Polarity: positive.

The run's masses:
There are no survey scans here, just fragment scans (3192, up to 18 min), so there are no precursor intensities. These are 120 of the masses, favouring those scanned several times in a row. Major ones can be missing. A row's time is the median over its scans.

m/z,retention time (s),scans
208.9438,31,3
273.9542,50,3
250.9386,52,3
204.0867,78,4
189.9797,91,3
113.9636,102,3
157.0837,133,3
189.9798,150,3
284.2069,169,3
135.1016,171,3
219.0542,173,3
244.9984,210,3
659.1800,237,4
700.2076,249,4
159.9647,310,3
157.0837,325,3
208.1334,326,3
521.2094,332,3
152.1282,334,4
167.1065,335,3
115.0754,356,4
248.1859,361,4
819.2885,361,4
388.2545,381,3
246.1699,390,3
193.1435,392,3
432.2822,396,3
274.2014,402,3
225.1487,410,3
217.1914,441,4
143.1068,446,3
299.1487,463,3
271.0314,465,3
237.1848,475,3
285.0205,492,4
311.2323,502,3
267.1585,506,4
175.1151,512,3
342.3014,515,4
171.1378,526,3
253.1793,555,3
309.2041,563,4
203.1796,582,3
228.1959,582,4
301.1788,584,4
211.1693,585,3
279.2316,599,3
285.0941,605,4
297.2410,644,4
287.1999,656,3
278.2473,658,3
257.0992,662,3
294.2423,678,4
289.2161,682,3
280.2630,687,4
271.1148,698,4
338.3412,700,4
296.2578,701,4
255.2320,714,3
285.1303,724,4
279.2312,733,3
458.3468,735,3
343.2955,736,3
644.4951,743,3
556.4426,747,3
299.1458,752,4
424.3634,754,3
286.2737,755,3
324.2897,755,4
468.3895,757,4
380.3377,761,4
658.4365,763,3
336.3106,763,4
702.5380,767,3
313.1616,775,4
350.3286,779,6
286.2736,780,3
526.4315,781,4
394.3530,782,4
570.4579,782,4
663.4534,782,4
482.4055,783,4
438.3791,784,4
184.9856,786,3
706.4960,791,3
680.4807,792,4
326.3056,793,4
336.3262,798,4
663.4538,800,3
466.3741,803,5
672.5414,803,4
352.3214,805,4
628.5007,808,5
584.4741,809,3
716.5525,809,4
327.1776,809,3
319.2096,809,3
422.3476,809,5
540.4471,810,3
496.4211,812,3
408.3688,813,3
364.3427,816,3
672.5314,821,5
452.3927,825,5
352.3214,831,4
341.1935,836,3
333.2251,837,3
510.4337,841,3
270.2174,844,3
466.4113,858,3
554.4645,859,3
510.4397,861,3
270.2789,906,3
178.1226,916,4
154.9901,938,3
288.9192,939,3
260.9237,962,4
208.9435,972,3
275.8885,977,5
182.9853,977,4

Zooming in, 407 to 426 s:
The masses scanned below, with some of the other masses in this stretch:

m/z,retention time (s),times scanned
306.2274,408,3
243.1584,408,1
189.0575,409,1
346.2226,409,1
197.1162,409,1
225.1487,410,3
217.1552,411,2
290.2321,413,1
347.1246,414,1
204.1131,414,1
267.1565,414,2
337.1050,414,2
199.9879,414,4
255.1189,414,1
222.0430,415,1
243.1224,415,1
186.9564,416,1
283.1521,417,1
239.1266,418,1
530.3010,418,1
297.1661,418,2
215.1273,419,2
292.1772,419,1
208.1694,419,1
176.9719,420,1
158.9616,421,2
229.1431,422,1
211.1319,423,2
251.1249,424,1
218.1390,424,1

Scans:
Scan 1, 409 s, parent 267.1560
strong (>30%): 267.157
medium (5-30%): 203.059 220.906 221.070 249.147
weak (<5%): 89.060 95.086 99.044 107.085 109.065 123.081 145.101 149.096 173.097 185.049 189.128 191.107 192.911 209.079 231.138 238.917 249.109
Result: Composition C13H24NaO4+; not identified further. A better scan would help confirm this.

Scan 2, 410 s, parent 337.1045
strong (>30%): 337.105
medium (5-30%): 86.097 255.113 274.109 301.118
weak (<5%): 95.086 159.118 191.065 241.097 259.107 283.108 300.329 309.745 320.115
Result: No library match. No confident formula. Fragments with one fitting formula: 95.086 C7H11+, 86.097 C5H12N+. Commonly read as 86.097 (leucine or isoleucine immonium), though other structures fit.

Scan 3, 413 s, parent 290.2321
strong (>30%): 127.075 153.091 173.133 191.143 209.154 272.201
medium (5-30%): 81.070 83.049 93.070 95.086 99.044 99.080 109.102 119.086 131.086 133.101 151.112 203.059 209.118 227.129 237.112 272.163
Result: Tentative composition C15H32NO4+. Estimated probability 0.74.
Annotated peaks:
81.070 C6H9+
83.049 C5H7O+
93.070 C7H9+
95.086 C7H11+
99.044 C5H7O2+
99.080 C6H11O+ (C9H21NO3 lost)
109.102 C8H13+
119.086 C9H11+
127.075 C7H11O2+
131.086 C10H11+
133.101 C10H13+
151.112 C10H15O+
153.091 C9H13O2+
173.133 C13H17+
191.143 C13H19O+
209.154 C13H21O2+

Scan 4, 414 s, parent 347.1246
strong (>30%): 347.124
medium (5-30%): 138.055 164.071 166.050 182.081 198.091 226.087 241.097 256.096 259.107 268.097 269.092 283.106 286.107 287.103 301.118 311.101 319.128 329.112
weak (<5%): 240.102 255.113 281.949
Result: C17H19N2O6+; most likely C17H18N2O6 as [M+H]+. No structure assigned. Estimated probability 0.81.
Annotated peaks:
138.055 C7H8NO2+
164.071 C9H10NO2+ (C8H9NO4 lost)
166.050 C8H8NO3+ (C9H11NO3 lost)
182.081 C9H12NO3+ (C8H7NO3 lost)
198.091 C13H12NO+ (C4H7NO5 lost)
226.087 C14H12NO2+ (C3H7NO4 lost)
240.102 C15H14NO2+ (C2H5NO4 lost)
241.097 C14H13N2O2+ (C3H6O4 lost)
255.113 C15H15N2O2+ (C2H4O4 lost)
256.096 C15H14NO3+ (C2H5NO3 lost)
259.107 C14H15N2O3+ (C3H4O3 lost)
268.097 C16H14NO3+ (CH5NO3 lost)
269.092 C15H13N2O3+ (C2H6O3 lost)
283.106 C16H15N2O3+ (CH2O2 + H2O lost)
286.107 C16H16NO4+ (CH3NO2 lost)
287.103 C15H15N2O4+ (C2H4O2 lost)
301.118 C16H17N2O4+ (CH2O2 lost)
311.101 C17H15N2O4+ (2 H2O lost)
319.128 C16H19N2O5+ (CO lost)
329.112 C17H17N2O5+ (H2O lost)
347.124 C17H19N2O6+ (precursor)

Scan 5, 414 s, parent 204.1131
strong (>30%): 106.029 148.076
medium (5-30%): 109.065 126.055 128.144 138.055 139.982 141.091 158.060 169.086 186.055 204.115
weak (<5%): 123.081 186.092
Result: C11H14N3O+; most likely C11H13N3O as [M+H]+. No structure assigned. Estimated probability 0.81.
Annotated peaks:
106.029 C6H4NO+ (C5H10N2 lost)
109.065 C7H9O+ (C4H5N3 lost)
123.081 C8H11O+ (C3H3N3 lost)
148.076 C9H10NO+ (C2H4N2 lost)
158.060 C10H8NO+ (CH6N2 lost)
204.115 C11H14N3O+ (precursor)

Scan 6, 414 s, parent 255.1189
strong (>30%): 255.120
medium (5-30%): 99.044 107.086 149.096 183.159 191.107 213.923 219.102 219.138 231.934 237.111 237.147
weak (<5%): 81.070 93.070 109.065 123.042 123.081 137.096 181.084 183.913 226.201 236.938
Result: Tentative composition C11H20NaO5+. A better scan would help confirm this.

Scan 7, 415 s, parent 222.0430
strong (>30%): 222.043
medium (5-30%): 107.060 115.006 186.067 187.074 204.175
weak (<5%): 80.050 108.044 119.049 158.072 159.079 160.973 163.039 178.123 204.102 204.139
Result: C10H9ClN3O+; most likely C10H8ClN3O as [M+H]+. No structure assigned. Estimated probability 0.72.
Annotated peaks:
80.050 C5H6N+ (C5H3ClN2O lost)
107.060 C6H7N2+ (C4H2ClNO lost)
108.044 C6H6NO+ (C4H3ClN2 lost)
115.006 C4H4ClN2+ (C6H5NO lost)
119.049 C8H7O+ (C2H2ClN3 lost)
158.072 C9H8N3+ (CHClO lost)
159.079 C9H9N3+•
186.067 C10H8N3O+ (HCl lost)
187.074 C10H9N3O+•
222.043 C10H9ClN3O+ (precursor)

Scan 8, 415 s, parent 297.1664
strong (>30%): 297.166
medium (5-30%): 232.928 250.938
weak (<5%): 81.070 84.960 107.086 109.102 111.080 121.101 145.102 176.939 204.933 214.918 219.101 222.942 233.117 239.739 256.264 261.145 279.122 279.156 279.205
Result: Likely inorganic or metal-containing ion. Estimated probability 0.80.

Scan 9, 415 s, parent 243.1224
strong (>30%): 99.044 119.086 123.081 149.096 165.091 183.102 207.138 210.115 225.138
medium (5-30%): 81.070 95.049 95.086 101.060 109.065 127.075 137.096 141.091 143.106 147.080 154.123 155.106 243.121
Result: C12H19O5+; most likely C12H18O5 as [M+H]+. No structure assigned. Estimated probability 0.84.
Annotated peaks:
81.070 C6H9+ (C6H10O5 lost)
95.049 C6H7O+ (C6H12O4 lost)
95.086 C7H11+ (C5H8O5 lost)
99.044 C5H7O2+ (C7H12O3 lost)
101.060 C5H9O2+ (C7H10O3 lost)
109.065 C7H9O+ (C5H10O4 lost)
119.086 C9H11+ (C3H8O5 lost)
123.081 C8H11O+ (C4H8O4 lost)
127.075 C7H11O2+ (C5H8O3 lost)
137.096 C9H13O+ (C3H6O4 lost)
141.091 C8H13O2+ (C4H6O3 lost)
143.106 C8H15O2+ (C4H4O3 lost)
147.080 C10H11O+
149.096 C10H13O+ (C2H6O4 lost)
155.106 C9H15O2+ (C3H4O3 lost)
165.091 C10H13O2+ (C2H6O3 lost)
183.102 C10H15O3+ (C2H4O2 lost)
243.121 C12H19O5+ (precursor)

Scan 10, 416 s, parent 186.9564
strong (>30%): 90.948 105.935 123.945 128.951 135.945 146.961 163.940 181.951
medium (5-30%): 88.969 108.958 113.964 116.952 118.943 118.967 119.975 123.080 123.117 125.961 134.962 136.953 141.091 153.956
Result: Likely inorganic or metal-containing ion. Estimated probability 0.80.

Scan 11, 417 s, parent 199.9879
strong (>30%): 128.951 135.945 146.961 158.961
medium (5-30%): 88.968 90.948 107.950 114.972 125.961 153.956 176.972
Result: Likely inorganic or metal-containing ion. Estimated probability 0.80.

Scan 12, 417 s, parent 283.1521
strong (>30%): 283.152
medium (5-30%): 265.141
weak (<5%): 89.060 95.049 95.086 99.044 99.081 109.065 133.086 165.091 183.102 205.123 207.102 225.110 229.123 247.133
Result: Tentative composition C13H24NaO5+. A better scan would help confirm this. Estimated probability 0.85.
Annotated peaks:
89.060 C4H9O2+ (C9H15NaO3 lost)
95.049 C6H7O+
95.086 C7H11+ (C6H13NaO5 lost)
99.044 C5H7O2+ (C8H17NaO3 lost)
99.081 C6H11O+ (C7H13NaO4 lost)
109.065 C7H9O+
133.086 C6H13O3+ (C7H11NaO2 lost)
165.091 C10H13O2+
183.102 C10H15O3+
205.123 C13H17O2+
225.110 C10H18NaO4+ (C3H6O lost)
265.141 C13H22NaO4+ (H2O lost)
283.152 C13H24NaO5+ (precursor)

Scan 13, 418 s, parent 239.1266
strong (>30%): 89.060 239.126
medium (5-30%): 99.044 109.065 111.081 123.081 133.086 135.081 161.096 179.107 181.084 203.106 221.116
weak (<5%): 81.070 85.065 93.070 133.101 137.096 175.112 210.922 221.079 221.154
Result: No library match. No confident formula. Mass differences fit H2O to 221.116, 2 H2O to 203.106. Fragments with one fitting formula: 133.101 C10H13+, 123.081 C8H11O+, 111.081 C7H11O+, 99.044 C5H7O2+, 93.070 C7H9+, 89.060 C4H9O2+, 81.070 C6H9+. Commonly read as 89.060 (polyethylene glycol unit), though other structures fit.

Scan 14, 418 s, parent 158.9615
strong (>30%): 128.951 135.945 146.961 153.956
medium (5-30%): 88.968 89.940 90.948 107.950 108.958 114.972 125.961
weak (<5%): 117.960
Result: Likely salt cluster ion. Estimated probability 0.80.

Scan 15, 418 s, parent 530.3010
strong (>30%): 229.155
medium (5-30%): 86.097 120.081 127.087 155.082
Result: C27H40N5O6+; most likely C27H39N5O6 as [M+H]+. No structure assigned. Estimated probability 0.96.
Annotated peaks:
86.097 C5H12N+
120.081 C8H10N+
127.087 C6H11N2O+
155.082 C7H11N2O2+
229.155 C11H21N2O3+
Possible structures for C27H39N5O6 [M+H]+ (probability):
CCC(C)C(NC(=O)C1CCCN1C(=O)C(Cc1ccccc1)NC(=O)C1CCCN1C(=O)CN)C(=O)O: 0.49
CC(C)CC(NC(=O)C1CCCN1C(=O)C(Cc1ccccc1)NC(=O)C1CCCN1C(=O)CN)C(=O)O: 0.21
not listed: 0.30

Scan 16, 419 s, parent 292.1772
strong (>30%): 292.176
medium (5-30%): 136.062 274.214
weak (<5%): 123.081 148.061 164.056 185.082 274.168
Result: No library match. No confident formula. Mass differences fit H2O to 274.168.

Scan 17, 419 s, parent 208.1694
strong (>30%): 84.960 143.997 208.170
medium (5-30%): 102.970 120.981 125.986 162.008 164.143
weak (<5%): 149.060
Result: Tentative composition C13H22NO+. The call may need more than this one scan. Much of the strong signal is not assigned to this ion.

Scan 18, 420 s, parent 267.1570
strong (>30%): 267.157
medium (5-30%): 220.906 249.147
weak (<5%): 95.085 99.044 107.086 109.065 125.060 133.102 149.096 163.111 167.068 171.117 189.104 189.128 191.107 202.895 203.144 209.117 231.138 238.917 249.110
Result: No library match. No confident formula. Mass differences fit H2O to 249.147. Fragments with one fitting formula: 99.044 C5H7O2+, 95.085 C7H11+.

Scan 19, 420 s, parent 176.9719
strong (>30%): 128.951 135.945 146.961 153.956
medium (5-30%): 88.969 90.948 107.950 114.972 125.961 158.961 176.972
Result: Likely inorganic or metal-containing ion. Estimated probability 0.80.

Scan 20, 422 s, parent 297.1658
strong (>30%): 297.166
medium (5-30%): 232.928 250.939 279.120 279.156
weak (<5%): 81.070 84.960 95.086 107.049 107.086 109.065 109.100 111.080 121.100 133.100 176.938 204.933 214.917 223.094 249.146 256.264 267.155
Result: Tentative composition C14H26NaO5+.

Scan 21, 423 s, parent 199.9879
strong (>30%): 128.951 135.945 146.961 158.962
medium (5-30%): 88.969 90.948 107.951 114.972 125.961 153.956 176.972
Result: Likely inorganic or metal-containing ion. Estimated probability 0.80.

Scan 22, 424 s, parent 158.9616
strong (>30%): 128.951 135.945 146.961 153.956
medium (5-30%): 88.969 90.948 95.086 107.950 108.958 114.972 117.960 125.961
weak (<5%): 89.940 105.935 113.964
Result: Likely salt cluster ion. Estimated probability 0.80.

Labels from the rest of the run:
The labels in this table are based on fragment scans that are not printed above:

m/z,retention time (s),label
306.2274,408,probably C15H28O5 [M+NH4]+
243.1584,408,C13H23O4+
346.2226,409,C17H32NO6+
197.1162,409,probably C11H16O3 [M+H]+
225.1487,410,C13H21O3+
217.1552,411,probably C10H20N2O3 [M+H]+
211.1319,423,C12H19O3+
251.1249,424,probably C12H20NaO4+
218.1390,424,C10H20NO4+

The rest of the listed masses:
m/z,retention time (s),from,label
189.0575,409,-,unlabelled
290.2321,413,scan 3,tentatively C15H32NO4+
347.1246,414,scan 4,probably C17H18N2O6 [M+H]+
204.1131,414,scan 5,probably C11H13N3O [M+H]+
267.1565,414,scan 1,probably C13H24NaO4+
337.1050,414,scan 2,unlabelled
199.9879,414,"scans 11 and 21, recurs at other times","probably an inorganic or metal-containing ion (perhaps background, or a peak's tail)"
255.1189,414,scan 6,tentatively C11H20NaO5+
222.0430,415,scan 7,probably C10H8ClN3O [M+H]+
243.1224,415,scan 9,probably C12H18O5 [M+H]+
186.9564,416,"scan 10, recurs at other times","probably an inorganic or metal-containing ion (perhaps background, or a peak's tail)"
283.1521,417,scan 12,tentatively C13H24NaO5+
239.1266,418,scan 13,unlabelled
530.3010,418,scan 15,probably C27H39N5O6 [M+H]+
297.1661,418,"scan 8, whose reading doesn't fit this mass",unlabelled
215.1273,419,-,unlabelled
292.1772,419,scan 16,unlabelled
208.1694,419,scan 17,tentatively C13H22NO+ (the spectrum may be mixed)
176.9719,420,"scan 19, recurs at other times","probably an inorganic or metal-containing ion (perhaps background, or a peak's tail)"
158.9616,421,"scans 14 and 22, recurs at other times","probably a salt cluster ion (perhaps background, or a peak's tail)"
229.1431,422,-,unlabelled